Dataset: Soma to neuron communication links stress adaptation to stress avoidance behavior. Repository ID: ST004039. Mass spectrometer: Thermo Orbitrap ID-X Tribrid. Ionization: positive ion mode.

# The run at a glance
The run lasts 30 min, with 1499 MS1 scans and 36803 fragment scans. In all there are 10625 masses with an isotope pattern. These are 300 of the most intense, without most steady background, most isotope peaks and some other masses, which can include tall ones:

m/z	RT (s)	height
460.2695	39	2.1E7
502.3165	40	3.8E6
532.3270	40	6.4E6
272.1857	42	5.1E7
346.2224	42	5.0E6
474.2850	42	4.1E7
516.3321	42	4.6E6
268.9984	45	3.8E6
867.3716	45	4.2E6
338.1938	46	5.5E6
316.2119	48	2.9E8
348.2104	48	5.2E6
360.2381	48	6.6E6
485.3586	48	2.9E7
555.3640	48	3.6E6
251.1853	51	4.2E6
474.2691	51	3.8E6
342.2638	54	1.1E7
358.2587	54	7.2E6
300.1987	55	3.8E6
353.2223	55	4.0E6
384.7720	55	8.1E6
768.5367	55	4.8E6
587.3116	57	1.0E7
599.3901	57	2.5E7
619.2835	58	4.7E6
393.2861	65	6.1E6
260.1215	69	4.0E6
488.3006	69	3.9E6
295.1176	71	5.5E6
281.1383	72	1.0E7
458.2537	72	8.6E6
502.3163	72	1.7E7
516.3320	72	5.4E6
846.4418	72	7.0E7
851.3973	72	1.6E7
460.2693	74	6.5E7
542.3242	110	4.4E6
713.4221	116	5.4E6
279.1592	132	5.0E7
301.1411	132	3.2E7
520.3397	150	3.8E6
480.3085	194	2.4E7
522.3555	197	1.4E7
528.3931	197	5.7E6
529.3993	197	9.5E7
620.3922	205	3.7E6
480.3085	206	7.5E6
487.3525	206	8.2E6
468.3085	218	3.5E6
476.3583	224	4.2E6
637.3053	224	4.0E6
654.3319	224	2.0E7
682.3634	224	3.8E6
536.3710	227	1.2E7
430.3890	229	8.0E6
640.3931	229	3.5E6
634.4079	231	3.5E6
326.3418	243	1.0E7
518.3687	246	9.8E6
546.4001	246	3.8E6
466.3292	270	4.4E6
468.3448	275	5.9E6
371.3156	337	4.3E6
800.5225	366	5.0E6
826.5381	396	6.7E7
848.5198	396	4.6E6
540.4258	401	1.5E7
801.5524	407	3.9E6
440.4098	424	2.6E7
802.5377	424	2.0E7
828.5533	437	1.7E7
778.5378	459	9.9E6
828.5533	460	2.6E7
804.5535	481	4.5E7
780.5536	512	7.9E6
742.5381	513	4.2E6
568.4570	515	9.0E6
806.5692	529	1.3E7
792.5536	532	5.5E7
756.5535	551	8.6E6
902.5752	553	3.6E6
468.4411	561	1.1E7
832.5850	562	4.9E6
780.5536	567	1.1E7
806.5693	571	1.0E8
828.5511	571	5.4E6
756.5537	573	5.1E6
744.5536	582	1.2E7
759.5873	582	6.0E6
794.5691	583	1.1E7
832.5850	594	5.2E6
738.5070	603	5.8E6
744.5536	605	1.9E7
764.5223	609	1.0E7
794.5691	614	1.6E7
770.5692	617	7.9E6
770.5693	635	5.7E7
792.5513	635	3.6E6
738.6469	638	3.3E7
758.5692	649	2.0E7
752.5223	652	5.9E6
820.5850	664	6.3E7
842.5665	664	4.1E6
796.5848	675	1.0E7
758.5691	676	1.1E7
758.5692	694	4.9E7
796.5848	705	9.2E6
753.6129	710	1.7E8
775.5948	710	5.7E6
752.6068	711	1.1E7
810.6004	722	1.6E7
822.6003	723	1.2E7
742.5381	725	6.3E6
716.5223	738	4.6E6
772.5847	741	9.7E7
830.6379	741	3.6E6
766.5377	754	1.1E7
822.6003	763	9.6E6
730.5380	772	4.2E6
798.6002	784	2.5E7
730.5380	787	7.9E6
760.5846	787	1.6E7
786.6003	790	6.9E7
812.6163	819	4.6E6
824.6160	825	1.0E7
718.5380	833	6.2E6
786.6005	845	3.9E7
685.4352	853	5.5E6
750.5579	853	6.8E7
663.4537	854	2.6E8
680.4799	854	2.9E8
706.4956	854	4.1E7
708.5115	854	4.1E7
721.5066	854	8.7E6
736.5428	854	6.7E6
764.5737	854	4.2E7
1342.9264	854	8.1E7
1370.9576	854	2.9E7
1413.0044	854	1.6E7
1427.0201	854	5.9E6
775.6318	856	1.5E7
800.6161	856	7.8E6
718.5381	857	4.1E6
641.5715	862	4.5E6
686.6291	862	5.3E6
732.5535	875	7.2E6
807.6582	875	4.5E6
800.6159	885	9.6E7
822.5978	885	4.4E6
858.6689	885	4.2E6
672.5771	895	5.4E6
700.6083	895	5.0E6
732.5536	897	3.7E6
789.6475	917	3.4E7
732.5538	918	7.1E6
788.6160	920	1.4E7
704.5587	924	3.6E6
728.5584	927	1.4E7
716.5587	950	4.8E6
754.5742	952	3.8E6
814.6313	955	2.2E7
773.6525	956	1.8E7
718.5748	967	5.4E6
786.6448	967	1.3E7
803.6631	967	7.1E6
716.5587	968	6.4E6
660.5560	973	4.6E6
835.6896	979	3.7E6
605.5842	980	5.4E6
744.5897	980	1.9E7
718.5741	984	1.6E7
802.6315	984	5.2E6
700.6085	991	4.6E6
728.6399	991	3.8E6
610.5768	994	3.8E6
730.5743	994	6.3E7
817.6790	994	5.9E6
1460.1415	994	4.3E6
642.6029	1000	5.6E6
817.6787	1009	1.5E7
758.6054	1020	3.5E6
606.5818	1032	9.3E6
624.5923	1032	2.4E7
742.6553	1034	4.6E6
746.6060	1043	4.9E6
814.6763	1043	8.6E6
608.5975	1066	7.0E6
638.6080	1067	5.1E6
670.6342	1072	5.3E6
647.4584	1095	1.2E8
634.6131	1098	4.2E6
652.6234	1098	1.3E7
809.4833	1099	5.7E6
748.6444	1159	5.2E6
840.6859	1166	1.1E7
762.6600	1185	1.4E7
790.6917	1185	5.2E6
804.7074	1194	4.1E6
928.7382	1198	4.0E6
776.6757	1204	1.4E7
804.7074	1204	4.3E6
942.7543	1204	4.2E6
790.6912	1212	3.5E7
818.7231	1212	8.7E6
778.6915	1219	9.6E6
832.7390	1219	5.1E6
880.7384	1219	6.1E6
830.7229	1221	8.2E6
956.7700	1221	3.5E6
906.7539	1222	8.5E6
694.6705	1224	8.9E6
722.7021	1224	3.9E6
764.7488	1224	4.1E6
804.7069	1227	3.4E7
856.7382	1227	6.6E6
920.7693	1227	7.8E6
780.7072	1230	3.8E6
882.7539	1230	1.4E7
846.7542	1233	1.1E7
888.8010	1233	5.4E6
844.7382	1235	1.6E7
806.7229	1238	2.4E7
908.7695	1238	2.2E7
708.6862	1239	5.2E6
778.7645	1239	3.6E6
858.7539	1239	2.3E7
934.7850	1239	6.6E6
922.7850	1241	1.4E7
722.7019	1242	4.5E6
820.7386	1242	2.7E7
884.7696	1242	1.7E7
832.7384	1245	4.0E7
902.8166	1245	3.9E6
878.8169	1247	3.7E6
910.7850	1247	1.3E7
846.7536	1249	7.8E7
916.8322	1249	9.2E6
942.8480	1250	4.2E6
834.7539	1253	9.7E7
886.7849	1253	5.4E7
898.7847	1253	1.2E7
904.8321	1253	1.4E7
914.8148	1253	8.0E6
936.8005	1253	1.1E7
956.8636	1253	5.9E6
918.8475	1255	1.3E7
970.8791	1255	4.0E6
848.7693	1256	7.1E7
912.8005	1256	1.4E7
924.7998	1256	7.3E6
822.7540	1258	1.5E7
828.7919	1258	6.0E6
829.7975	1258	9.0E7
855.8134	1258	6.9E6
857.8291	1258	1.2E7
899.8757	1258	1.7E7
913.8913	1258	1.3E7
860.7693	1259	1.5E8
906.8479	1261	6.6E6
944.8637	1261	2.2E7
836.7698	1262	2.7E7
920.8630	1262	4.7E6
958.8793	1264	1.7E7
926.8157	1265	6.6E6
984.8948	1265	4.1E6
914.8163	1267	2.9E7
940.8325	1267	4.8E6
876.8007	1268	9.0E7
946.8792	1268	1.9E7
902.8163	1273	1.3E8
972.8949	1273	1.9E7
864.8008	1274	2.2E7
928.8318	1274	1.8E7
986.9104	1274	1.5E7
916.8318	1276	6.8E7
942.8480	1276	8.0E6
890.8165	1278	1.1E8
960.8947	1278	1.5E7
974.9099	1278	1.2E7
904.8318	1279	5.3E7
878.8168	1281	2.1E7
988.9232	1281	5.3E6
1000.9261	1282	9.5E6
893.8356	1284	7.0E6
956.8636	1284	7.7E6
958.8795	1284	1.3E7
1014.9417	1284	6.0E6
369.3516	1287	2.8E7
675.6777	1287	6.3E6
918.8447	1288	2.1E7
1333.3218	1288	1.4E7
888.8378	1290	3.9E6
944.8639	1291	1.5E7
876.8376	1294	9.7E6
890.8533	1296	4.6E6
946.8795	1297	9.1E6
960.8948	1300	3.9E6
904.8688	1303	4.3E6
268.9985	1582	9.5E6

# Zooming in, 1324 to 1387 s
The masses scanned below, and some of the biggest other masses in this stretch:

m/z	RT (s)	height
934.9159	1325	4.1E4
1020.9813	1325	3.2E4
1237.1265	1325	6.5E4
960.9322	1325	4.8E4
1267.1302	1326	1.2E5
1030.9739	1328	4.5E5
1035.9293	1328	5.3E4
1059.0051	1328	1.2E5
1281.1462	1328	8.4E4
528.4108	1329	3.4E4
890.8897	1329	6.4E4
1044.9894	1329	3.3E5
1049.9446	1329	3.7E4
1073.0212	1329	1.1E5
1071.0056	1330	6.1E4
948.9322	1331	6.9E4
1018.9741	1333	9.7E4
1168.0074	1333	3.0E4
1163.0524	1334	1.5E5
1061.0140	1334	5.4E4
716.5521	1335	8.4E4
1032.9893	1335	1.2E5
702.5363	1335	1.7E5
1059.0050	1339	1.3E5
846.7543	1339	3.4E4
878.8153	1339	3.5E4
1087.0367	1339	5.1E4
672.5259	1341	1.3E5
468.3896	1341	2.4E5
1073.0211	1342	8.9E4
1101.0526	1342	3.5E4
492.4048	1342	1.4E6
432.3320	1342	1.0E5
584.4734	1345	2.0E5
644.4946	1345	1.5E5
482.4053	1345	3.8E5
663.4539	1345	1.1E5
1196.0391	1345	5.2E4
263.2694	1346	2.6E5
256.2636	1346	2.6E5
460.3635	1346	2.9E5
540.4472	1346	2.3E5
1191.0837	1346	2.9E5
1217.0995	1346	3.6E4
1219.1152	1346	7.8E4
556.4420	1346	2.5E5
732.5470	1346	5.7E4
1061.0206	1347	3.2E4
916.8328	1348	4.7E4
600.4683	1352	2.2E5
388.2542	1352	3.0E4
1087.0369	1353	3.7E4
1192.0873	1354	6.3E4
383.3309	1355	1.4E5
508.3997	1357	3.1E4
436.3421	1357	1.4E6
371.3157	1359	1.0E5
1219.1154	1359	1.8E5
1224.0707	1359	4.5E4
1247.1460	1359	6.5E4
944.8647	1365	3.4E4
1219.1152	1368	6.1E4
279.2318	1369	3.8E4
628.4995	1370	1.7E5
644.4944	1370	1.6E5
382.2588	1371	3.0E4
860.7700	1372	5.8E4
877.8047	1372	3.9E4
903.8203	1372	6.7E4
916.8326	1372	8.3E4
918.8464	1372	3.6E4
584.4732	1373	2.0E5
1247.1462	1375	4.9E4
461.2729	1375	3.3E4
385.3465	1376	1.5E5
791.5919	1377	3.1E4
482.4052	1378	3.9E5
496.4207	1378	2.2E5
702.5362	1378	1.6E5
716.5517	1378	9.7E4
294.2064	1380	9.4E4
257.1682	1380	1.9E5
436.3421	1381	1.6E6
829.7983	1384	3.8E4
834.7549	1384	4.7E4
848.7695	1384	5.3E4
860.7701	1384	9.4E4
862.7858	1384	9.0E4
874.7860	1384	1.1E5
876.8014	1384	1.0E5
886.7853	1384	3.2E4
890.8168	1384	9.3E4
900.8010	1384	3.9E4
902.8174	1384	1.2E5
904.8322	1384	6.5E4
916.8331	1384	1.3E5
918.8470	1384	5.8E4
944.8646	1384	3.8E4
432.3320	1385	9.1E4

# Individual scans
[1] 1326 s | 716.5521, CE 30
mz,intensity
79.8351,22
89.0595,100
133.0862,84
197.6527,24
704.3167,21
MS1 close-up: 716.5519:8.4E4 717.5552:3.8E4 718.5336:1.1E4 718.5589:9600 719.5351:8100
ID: Best ion formula, uncertain: C36H78NO12+. (p = 0.59).
Annotated peaks:
- 133.0862 C6H13O3+
- 89.0595 C4H9O2+

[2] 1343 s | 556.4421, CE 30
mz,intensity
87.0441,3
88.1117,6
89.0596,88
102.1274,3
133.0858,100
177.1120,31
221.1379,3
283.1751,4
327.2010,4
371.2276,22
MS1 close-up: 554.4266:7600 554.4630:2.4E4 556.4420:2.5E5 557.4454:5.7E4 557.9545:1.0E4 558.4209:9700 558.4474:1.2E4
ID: [M+NH4]+ of C28H58O9; a weak lead is Octaethylene glycol monododecyl ether, CCCCCCCCCCCCOCCOCCOCCOCCOCCOCCOCCOCCO or something close to it. (p = 0.70). Class: Organooxygen compounds.
Annotated peaks:
- 371.2276 C16H35O9+ loss of C12H27N
- 327.2010 C14H31O8+
- 283.1751 C12H27O7+
- 177.1120 C8H17O4+
- 133.0858 C6H13O3+
- 89.0596 C4H9O2+

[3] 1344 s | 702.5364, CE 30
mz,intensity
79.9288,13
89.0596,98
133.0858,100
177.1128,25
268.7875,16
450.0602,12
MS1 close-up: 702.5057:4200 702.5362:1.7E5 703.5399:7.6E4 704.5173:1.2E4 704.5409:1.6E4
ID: Ion C35H76NO12+, likely [M+NH4]+ of C35H72O12; structure open. (p = 0.83).
Structure candidates for C35H72O12 [M+NH4]+, most likely first:
- CCCCCCCCCCCCCOCCOCCOCCOCCOCCOCCOCCOCCOCCOCCOCCO 0.46
- CC(C)CCCCCCCCCCOCCOCCOCCOCCOCCOCCOCCOCCOCCOCCOCCO 0.04
- none of these 0.50
Annotated peaks:
- 177.1128 C8H17O4+
- 133.0858 C6H13O3+
- 89.0596 C4H9O2+

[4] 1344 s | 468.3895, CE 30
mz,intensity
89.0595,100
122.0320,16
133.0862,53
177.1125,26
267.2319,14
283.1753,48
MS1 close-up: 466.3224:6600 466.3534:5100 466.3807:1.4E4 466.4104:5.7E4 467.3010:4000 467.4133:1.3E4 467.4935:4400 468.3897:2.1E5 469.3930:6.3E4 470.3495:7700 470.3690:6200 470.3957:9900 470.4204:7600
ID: Ion C24H54NO7+, likely [M+NH4]+ of C24H50O7; structure open. (p = 0.88). Class: Organooxygen compounds.
Structure candidates for C24H50O7 [M+NH4]+, most likely first:
- Hexaethylene glycol monododecyl ether, CCCCCCCCCCCCOCCOCCOCCOCCOCCOCCO 0.15
- CCCCCCCCCCC(C)OCCOCCOCCOCCOCCOCCO (in silico) 0.05
- CCCCCCCC(CCCC)OCCOCCOCCOCCOCCOCCO 0.04
- none of these 0.76
Annotated peaks:
- 283.1753 C12H27O7+ loss of C12H27N

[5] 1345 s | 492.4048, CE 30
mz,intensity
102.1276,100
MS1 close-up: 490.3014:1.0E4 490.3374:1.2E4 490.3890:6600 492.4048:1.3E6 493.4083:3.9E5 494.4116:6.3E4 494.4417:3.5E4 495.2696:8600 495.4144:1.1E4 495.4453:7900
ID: Best ion formula, uncertain: C30H54NO4+. (p = 0.78).
Annotated peaks:
- 102.1276 C6H16N+

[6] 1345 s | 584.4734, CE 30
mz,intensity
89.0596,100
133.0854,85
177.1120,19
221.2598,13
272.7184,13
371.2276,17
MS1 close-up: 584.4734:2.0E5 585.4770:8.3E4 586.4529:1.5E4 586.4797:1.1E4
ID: [M+NH4]+ of C30H62O9; a weak lead is CCCCCCCCCCCCCCOCCOCCOCCOCCOCCOCCOCCOCCO or something close to it. (p = 0.60).
Annotated peaks:
- 371.2276 C16H35O9+
- 177.1120 C8H17O4+
- 133.0854 C6H13O3+
- 89.0596 C4H9O2+

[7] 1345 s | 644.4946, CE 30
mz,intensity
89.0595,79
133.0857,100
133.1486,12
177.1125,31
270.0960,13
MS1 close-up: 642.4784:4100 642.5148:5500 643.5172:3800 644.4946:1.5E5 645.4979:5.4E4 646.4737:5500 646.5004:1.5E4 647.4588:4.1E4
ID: [M+NH4]+ of C32H66O11; a weak lead is CCCCCCCCCCCCOCCOCCOCCOCCOCCOCCOCCOCCOCCOCCO or something close to it. (p = 0.52).
Annotated peaks:
- 177.1125 C8H17O4+
- 133.0857 C6H13O3+
- 89.0595 C4H9O2+

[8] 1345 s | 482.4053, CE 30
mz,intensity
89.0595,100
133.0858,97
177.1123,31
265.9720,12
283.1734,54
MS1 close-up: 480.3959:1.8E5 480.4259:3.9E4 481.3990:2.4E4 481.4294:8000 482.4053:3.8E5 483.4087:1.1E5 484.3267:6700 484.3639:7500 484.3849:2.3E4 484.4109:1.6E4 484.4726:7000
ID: [M+NH4]+ of C25H52O7; a weak lead is CCCCCCCCCCCCCOCCOCCOCCOCCOCCOCCO or something close to it. (p = 0.52). Class: Organooxygen compounds.
Structure candidates for C25H52O7 [M+NH4]+, most likely first:
- CCCCCCCCCCCCCOCCOCCOCCOCCOCCOCCO 0.32
- none of these 0.68

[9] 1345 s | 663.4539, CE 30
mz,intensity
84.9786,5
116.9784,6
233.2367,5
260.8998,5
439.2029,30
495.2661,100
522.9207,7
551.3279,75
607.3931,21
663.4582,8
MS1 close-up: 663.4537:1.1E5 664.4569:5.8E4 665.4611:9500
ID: [M+H]+ of C42H63O4P, probably Tris(2,4-di-tert-butylphenyl)phosphate, CC(C)(C)c1ccc(OP(=O)(Oc2ccc(C(C)(C)C)cc2C(C)(C)C)Oc2ccc(C(C)(C)C)cc2C(C)(C)C)c(C(C)(C)C)c1. (p = 0.79). Class: Organic phosphoric acids and derivatives.
Structure candidates for C42H63O4P [M+H]+, most likely first:
- Tris(2,4-di-tert-butylphenyl)phosphate, CC(C)(C)c1ccc(OP(=O)(Oc2ccc(C(C)(C)C)cc2C(C)(C)C)Oc2ccc(C(C)(C)C)cc2C(C)(C)C)c(C(C)(C)C)c1 0.79
- tris(3,5-ditert-butylphenyl) phosphate, CC(C)(C)c1cc(OP(=O)(Oc2cc(C(C)(C)C)cc(C(C)(C)C)c2)Oc2cc(C(C)(C)C)cc(C(C)(C)C)c2)cc(C(C)(C)C)c1 0.04
- none of these 0.17
Annotated peaks:
- 663.4582 precursor
- 551.3279 C34H48O4P+ loss of C8H16
- 495.2661 C30H40O4P+ loss of C12H24
- 439.2029 C26H32O4P+

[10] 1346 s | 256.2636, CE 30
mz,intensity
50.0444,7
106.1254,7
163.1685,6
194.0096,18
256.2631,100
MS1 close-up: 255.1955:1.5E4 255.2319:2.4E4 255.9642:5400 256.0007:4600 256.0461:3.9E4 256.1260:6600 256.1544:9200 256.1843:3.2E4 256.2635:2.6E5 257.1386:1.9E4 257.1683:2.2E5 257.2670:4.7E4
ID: Best ion formula, uncertain: C16H34NO+. A better scan would help confirm this.

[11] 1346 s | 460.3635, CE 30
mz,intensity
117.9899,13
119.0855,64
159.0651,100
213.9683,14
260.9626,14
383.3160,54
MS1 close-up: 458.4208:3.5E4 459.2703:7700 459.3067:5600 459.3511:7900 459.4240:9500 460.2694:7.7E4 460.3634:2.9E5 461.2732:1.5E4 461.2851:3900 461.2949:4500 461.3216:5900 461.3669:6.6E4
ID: Best ion formula, uncertain: C25H50NO6+.
Annotated peaks:
- 383.3160 C23H43O4+ loss of C2H7NO2
- 159.0651 C7H11O4+
- 119.0855 C9H11+

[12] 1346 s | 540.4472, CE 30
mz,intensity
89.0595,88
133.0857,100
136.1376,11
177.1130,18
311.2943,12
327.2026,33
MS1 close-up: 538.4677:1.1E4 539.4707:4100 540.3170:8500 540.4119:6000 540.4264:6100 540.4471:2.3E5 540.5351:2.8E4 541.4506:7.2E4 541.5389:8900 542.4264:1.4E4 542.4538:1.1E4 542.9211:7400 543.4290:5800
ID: [M+NH4]+ of C28H58O8; a weak lead is CCCCCCCCCCCCCCOCCOCCOCCOCCOCCOCCOCCO or something close to it. (p = 0.60)

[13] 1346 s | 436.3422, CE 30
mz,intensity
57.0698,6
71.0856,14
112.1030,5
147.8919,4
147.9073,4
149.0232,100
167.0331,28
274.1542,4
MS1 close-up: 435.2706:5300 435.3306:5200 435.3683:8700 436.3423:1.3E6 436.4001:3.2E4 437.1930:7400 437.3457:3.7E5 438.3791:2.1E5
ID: Ion C26H46NO4+, likely [M+NH4]+ of C26H42O4; structure open. (p = 0.93).
Structure candidates for C26H42O4 [M+NH4]+, most likely first:
- Dinonyl phthalate, CCCCCCCCCOC(=O)c1ccccc1C(=O)OCCCCCCCCC 0.11
- Octyl decyl phthalate, CCCCCCCCCCOC(=O)c1ccccc1C(=O)OCCCCCCCC 0.05
- 1-O-heptyl 2-O-undecyl benzene-1,2-dicarboxylate, CCCCCCCCCCCOC(=O)c1ccccc1C(=O)OCCCCCCC 0.04
- bis(2-ethylheptyl) benzene-1,2-dicarboxylate, CCCCCC(CC)COC(=O)c1ccccc1C(=O)OCC(CC)CCCCC 0.03
- none of these 0.77
Annotated peaks:
- 167.0331 C8H7O4+
- 149.0232 C8H5O3+
- 71.0856 C5H11+
- 57.0698 C4H9+

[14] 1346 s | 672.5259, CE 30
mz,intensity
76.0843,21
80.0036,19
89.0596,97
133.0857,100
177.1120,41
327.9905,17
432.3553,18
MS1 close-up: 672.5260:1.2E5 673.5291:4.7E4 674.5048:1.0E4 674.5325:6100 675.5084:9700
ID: [M+NH4]+ of C34H70O11; a weak lead is CCCCCCCCCCCCCCOCCOCCOCCOCCOCCOCCOCCOCCOCCOCCO or something close to it. (p = 0.66). Class: Organooxygen compounds.
Annotated peaks:
- 177.1120 C8H17O4+
- 133.0857 C6H13O3+
- 89.0596 C4H9O2+

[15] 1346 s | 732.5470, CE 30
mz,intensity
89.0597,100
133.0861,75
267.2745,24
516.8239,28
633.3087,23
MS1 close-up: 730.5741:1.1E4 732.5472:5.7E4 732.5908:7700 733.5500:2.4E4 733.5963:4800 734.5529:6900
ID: Ion C36H78NO13+, likely [M+NH4]+ of C36H74O13; structure open. (p = 0.72).
Structure candidates for C36H74O13 [M+NH4]+, most likely first:
- CCCCCCCCCCCCOCCOCCOCCOCCOCCOCCOCCOCCOCCOCCOCCOCCO 0.26
- none of these 0.74
Annotated peaks:
- 133.0861 C6H13O3+
- 89.0597 C4H9O2+

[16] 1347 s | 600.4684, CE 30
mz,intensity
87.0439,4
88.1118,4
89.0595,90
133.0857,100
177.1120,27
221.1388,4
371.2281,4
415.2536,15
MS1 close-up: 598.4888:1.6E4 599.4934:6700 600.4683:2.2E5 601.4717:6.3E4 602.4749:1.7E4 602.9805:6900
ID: [M+NH4]+ of C30H62O10; probably Polidocanol, CCCCCCCCCCCCOCCOCCOCCOCCOCCOCCOCCOCCOCCO or a near isomer. (p = 0.86). Class: Organooxygen compounds.
Annotated peaks:
- 415.2536 C18H39O10+ loss of C12H27N
- 177.1120 C8H17O4+
- 133.0857 C6H13O3+
- 89.0595 C4H9O2+
- 87.0439 C4H7O2+

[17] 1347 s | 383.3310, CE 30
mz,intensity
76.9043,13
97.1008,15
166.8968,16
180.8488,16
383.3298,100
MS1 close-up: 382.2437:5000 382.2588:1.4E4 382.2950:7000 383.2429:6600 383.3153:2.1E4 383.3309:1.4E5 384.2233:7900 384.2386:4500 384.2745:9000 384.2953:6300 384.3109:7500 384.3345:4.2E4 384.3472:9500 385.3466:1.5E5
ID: Best ion formula, uncertain: C27H43O+. A better scan would help confirm this.

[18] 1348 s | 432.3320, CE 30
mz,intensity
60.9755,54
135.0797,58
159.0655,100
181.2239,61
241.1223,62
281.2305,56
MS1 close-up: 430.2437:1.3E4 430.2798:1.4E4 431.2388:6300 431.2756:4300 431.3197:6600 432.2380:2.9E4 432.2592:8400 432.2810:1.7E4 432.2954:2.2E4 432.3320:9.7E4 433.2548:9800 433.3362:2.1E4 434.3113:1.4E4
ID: Best ion formula, uncertain: C23H46NO6+. A better scan would help confirm this.

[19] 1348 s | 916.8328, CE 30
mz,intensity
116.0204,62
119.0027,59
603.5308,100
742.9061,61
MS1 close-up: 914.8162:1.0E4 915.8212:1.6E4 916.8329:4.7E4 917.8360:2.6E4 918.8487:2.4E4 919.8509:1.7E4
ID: Composition C58H110NO6+; not identified further. Much of the strong signal is not assigned to this ion.

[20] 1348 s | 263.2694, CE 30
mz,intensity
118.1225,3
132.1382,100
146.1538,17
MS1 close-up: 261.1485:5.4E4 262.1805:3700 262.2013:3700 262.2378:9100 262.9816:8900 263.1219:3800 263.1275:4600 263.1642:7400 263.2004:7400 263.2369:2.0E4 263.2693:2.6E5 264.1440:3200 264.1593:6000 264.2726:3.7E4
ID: Best ion formula, uncertain: C14H35N2O2+. A better scan would help confirm this. (p = 0.73).
Annotated peaks:
- 146.1538 C8H20NO+ loss of C6H15NO
- 132.1382 C7H18NO+ loss of C7H17NO

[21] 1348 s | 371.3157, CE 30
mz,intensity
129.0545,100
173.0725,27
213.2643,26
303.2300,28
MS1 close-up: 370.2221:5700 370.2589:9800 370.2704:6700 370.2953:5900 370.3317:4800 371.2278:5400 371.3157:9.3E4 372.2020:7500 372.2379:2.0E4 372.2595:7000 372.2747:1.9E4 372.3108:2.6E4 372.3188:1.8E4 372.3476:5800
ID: Composition C22H43O4+; not identified further. A better scan would help confirm this. (p = 0.98).
Annotated peaks:
- 129.0545 C6H9O3+

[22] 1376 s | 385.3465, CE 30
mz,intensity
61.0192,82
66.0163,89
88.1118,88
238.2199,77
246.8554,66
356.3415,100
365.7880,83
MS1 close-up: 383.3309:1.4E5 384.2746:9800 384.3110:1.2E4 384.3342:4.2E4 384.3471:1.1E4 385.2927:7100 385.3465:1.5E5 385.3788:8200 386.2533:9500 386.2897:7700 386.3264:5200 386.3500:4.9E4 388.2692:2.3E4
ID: Best ion formula, uncertain: C27H45O+. Much of the strong signal is not assigned to this ion.

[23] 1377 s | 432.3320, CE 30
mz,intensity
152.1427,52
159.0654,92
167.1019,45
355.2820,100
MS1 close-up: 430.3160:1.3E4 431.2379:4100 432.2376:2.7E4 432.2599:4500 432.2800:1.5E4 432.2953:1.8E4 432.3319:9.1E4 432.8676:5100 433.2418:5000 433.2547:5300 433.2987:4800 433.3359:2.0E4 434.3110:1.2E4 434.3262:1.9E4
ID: Best ion formula, uncertain: C23H46NO6+.

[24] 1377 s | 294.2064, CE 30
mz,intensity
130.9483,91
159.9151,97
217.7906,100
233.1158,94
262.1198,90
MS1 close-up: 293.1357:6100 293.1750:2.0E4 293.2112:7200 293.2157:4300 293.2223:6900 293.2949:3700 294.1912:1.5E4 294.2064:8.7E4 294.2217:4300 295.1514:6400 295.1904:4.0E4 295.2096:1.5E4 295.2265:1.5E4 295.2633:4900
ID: Best ion formula, uncertain: C17H28NO3+. A better scan would help confirm this. Much of the strong signal is not assigned to this ion.

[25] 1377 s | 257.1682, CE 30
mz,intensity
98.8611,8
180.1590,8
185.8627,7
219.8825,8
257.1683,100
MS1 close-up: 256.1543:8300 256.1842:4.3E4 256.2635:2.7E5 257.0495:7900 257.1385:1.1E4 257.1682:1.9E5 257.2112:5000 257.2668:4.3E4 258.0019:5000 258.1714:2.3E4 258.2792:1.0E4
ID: Best ion formula, uncertain: C13H25N2OS+. A better scan would help confirm this.

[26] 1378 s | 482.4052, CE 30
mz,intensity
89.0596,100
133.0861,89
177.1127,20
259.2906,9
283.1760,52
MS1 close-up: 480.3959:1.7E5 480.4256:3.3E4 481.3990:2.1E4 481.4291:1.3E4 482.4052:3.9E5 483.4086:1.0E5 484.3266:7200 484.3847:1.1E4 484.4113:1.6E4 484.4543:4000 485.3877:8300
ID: [M+NH4]+ of C25H52O7; a weak lead is CCCCCCCCCCCCCOCCOCCOCCOCCOCCOCCO or something close to it. (p = 0.52). Class: Organooxygen compounds.
Structure candidates for C25H52O7 [M+NH4]+, most likely first:
- CCCCCCCCCCCCCOCCOCCOCCOCCOCCOCCO 0.32
- none of these 0.68

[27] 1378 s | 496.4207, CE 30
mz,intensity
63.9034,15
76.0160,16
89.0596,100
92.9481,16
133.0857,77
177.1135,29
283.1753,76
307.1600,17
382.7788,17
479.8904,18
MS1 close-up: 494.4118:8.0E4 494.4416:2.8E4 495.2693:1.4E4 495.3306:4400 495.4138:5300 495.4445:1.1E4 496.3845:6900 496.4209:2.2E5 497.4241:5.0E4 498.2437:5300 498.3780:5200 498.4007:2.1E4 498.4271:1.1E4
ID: Ion C26H58NO7+, likely [M+NH4]+ of C26H54O7; structure open. (p = 0.88).
Annotated peaks:
- 283.1753 C12H27O7+

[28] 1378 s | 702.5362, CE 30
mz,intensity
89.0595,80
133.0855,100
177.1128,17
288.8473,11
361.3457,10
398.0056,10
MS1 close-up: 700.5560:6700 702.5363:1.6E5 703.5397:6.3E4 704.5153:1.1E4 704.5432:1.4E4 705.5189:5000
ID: Ion C35H76NO12+, likely [M+NH4]+ of C35H72O12; structure open. (p = 0.83). Class: Organooxygen compounds.
Structure candidates for C35H72O12 [M+NH4]+, most likely first:
- CCCCCCCCCCCCCOCCOCCOCCOCCOCCOCCOCCOCCOCCOCCOCCO 0.46
- CC(C)CCCCCCCCCCOCCOCCOCCOCCOCCOCCOCCOCCOCCOCCOCCO 0.04
- none of these 0.50
Annotated peaks:
- 361.3457 C25H45O+
- 177.1128 C8H17O4+
- 133.0855 C6H13O3+
- 89.0595 C4H9O2+

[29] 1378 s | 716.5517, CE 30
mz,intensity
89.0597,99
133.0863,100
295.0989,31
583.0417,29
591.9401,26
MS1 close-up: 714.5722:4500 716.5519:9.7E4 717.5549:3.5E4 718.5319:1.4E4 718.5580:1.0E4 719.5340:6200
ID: Ion C36H78NO12+, likely [M+NH4]+ of C36H74O12; structure open. (p = 0.72).
Annotated peaks:
- 133.0863 C6H13O3+
- 89.0597 C4H9O2+

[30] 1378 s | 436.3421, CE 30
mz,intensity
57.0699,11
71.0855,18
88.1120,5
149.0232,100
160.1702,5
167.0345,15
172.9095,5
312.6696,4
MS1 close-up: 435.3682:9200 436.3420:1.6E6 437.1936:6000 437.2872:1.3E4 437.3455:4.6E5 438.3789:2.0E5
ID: Ion C26H46NO4+, likely [M+NH4]+ of C26H42O4; structure open. (p = 0.92). Class: Benzene and substituted derivatives.
Structure candidates for C26H42O4 [M+NH4]+, most likely first:
- Dinonyl phthalate, CCCCCCCCCOC(=O)c1ccccc1C(=O)OCCCCCCCCC 0.11
- Octyl decyl phthalate, CCCCCCCCCCOC(=O)c1ccccc1C(=O)OCCCCCCCC 0.05
- 1-O-heptyl 2-O-undecyl benzene-1,2-dicarboxylate, CCCCCCCCCCCOC(=O)c1ccccc1C(=O)OCCCCCCC 0.04
- bis(2-ethylheptyl) benzene-1,2-dicarboxylate, CCCCCC(CC)COC(=O)c1ccccc1C(=O)OCC(CC)CCCCC 0.03
- none of these 0.77
Annotated peaks:
- 167.0345 C8H7O4+
- 160.1702 C9H22NO+
- 149.0232 C8H5O3+
- 71.0855 C5H11+
- 57.0699 C4H9+

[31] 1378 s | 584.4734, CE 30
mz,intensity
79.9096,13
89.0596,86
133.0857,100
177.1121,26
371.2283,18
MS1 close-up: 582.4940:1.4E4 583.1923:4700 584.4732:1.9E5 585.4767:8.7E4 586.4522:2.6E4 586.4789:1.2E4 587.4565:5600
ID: [M+NH4]+ of C30H62O9; a weak lead is CCCCCCCCCCCCCCOCCOCCOCCOCCOCCOCCOCCOCCO or something close to it. (p = 0.60). Class: Organooxygen compounds.
Annotated peaks:
- 177.1121 C8H17O4+
- 133.0857 C6H13O3+
- 89.0596 C4H9O2+

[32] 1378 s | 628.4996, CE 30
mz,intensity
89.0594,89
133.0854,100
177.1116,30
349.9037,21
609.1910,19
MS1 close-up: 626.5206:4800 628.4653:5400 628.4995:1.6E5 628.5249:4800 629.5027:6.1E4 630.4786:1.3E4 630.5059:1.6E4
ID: Ion C32H70NO10+, likely [M+NH4]+ of C32H66O10; structure open. (p = 0.72). Class: Organooxygen compounds.
Structure candidates for C32H66O10 [M+NH4]+, most likely first:
- CCCCCCCCCCCCCCOCCOCCOCCOCCOCCOCCOCCOCCOCCO 0.28
- CCCCCCCCOCCOCCOCCOCCOCCOCCOCCOCCOCCOCCCCCC 0.05
- CCCCCCCOCCOCCOCCOCCOCCOCCOCCOCCOCCOCCCCCCC 0.04
- none of these 0.63
Annotated peaks:
- 177.1116 C8H17O4+
- 133.0854 C6H13O3+
- 89.0594 C4H9O2+

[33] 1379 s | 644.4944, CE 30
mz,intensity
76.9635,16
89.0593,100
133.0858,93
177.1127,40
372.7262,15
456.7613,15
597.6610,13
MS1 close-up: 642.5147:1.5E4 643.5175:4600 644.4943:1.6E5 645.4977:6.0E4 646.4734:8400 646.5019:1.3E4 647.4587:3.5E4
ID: Ion C32H70NO11+, likely [M+NH4]+ of C32H66O11; structure open. (p = 0.85). Class: Organooxygen compounds.
Structure candidates for C32H66O11 [M+NH4]+, most likely first:
- CCCCCCCCCCCCOCCOCCOCCOCCOCCOCCOCCOCCOCCOCCO 0.37
- CC(C)CC(C)CC(CC(C)C)OCCOCCOCCOCCOCCOCCOCCOCCOCCOCCO 0.06
- CCCCCCCCCCC(C)OCCOCCOCCOCCOCCOCCOCCOCCOCCOCCO (in silico) 0.04
- none of these 0.53
Annotated peaks:
- 177.1127 C8H17O4+
- 133.0858 C6H13O3+
- 89.0593 C4H9O2+

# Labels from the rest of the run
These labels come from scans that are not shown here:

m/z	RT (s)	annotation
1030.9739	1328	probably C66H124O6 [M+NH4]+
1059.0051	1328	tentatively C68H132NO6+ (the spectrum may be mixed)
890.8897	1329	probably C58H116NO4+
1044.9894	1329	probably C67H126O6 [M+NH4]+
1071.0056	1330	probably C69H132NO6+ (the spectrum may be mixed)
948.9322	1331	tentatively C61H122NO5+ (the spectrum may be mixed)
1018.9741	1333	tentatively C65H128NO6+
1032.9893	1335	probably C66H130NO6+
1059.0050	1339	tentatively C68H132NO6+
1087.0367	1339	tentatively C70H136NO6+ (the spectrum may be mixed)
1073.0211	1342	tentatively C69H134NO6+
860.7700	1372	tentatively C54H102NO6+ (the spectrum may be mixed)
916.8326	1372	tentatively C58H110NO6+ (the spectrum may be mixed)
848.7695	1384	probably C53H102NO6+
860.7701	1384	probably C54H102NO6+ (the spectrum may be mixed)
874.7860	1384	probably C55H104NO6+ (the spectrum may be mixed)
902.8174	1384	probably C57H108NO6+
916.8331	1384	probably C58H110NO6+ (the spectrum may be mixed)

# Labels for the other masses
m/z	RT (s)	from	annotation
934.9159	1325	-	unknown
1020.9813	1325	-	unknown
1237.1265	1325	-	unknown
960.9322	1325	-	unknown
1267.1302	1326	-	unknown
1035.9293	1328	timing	probably [M+Na]+ of the molecule that gives 1030.9739 (C66H124O6)
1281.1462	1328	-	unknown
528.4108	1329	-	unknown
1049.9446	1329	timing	probably [M+Na]+ of the molecule that gives 1044.9894 (C67H126O6)
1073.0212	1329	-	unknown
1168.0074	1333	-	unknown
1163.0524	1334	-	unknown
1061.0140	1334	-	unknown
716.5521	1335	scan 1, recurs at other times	tentatively C36H78NO12+ (perhaps background, or a peak's tail)
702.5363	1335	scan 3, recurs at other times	probably C35H72O12 [M+NH4]+ (perhaps background, or a peak's tail)
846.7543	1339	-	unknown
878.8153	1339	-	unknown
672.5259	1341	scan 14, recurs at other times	tentatively CCCCCCCCCCCCCCOCCOCCOCCOCCOCCOCCOCCOCCOCCOCCO or an isomer, C34H70O11 [M+NH4]+, usually a lab contaminant (perhaps background, or a peak's tail)
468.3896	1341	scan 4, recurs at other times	probably C24H50O7 [M+NH4]+ (perhaps background, or a peak's tail)
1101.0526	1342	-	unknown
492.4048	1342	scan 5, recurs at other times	tentatively C30H54NO4+ (perhaps background, or a peak's tail)
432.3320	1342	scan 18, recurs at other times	tentatively C23H46NO6+ (perhaps background, or a peak's tail)
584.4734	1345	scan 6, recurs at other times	tentatively CCCCCCCCCCCCCCOCCOCCOCCOCCOCCOCCOCCOCCO or an isomer, C30H62O9 [M+NH4]+, usually a lab contaminant (perhaps background, or a peak's tail)
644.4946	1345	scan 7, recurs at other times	tentatively CCCCCCCCCCCCOCCOCCOCCOCCOCCOCCOCCOCCOCCOCCO or an isomer, C32H66O11 [M+NH4]+, usually a lab contaminant (perhaps background, or a peak's tail)
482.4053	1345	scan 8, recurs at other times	tentatively CCCCCCCCCCCCCOCCOCCOCCOCCOCCOCCO or an isomer, C25H52O7 [M+NH4]+, usually a lab contaminant (perhaps background, or a peak's tail)
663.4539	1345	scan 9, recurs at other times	likely Tris(2,4-di-tert-butylphenyl)phosphate, C42H63O4P [M+H]+, usually a lab contaminant (perhaps background, or a peak's tail)
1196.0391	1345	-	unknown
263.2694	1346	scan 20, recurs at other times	tentatively C14H35N2O2+ (perhaps background, or a peak's tail)
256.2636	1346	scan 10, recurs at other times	tentatively C16H34NO+ (perhaps background, or a peak's tail)
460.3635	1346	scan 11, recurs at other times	tentatively C25H50NO6+ (perhaps background, or a peak's tail)
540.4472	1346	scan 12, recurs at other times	tentatively CCCCCCCCCCCCCCOCCOCCOCCOCCOCCOCCOCCO or an isomer, C28H58O8 [M+NH4]+, usually a lab contaminant (perhaps background, or a peak's tail)
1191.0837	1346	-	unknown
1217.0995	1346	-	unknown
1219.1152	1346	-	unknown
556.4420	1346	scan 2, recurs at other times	tentatively Octaethylene glycol monododecyl ether or an isomer, C28H58O9 [M+NH4]+, usually a lab contaminant (perhaps background, or a peak's tail)
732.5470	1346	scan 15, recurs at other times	probably C36H74O13 [M+NH4]+ (perhaps background, or a peak's tail)
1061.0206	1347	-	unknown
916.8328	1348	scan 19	probably C58H110NO6+ (the spectrum may be mixed)
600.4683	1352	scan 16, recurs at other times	likely Polidocanol or an isomer, C30H62O10 [M+NH4]+, usually a lab contaminant (perhaps background, or a peak's tail)
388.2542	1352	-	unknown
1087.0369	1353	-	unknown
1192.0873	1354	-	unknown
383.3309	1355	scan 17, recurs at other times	tentatively C27H43O+ (perhaps background, or a peak's tail)
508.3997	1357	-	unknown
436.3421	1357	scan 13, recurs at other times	probably C26H42O4 [M+NH4]+ (perhaps background, or a peak's tail)
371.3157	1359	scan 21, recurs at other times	probably C22H43O4+ (perhaps background, or a peak's tail)
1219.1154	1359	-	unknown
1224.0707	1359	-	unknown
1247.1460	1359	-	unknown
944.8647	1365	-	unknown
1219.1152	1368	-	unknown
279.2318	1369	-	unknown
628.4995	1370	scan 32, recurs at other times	probably C32H66O10 [M+NH4]+ (perhaps background, or a peak's tail)
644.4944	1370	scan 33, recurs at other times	probably C32H66O11 [M+NH4]+ (perhaps background, or a peak's tail)
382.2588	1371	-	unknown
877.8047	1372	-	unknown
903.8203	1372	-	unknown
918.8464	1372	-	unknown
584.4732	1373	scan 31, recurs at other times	tentatively CCCCCCCCCCCCCCOCCOCCOCCOCCOCCOCCOCCOCCO or an isomer, C30H62O9 [M+NH4]+, usually a lab contaminant (perhaps background, or a peak's tail)
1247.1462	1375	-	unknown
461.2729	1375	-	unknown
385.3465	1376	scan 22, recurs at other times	tentatively C27H45O+ (the spectrum may be mixed) (perhaps background, or a peak's tail)
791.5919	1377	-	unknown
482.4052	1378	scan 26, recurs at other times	tentatively CCCCCCCCCCCCCOCCOCCOCCOCCOCCOCCO or an isomer, C25H52O7 [M+NH4]+, usually a lab contaminant (perhaps background, or a peak's tail)
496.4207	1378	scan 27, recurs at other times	probably C26H54O7 [M+NH4]+ (perhaps background, or a peak's tail)
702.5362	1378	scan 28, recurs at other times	probably C35H72O12 [M+NH4]+ (perhaps background, or a peak's tail)
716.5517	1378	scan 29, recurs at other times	probably C36H74O12 [M+NH4]+ (perhaps background, or a peak's tail)
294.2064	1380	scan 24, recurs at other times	tentatively C17H28NO3+ (the spectrum may be mixed) (perhaps background, or a peak's tail)
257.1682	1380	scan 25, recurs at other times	tentatively C13H25N2OS+ (perhaps background, or a peak's tail)
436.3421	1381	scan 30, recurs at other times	probably C26H42O4 [M+NH4]+ (perhaps background, or a peak's tail)
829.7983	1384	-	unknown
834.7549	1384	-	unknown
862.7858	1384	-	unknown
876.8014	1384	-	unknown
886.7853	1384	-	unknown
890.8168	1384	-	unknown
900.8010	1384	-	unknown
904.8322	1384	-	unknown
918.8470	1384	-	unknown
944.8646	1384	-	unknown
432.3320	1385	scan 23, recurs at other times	tentatively C23H46NO6+ (perhaps background, or a peak's tail)

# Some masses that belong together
- At 1328 s, 2 masses probably come from one molecule, C66H124O6: 1030.9739 [M+NH4]+ and 1035.9293 [M+Na]+.
- At 1329 s, 2 masses probably come from one molecule, C67H126O6: 1044.9894 [M+NH4]+ and 1049.9446 [M+Na]+.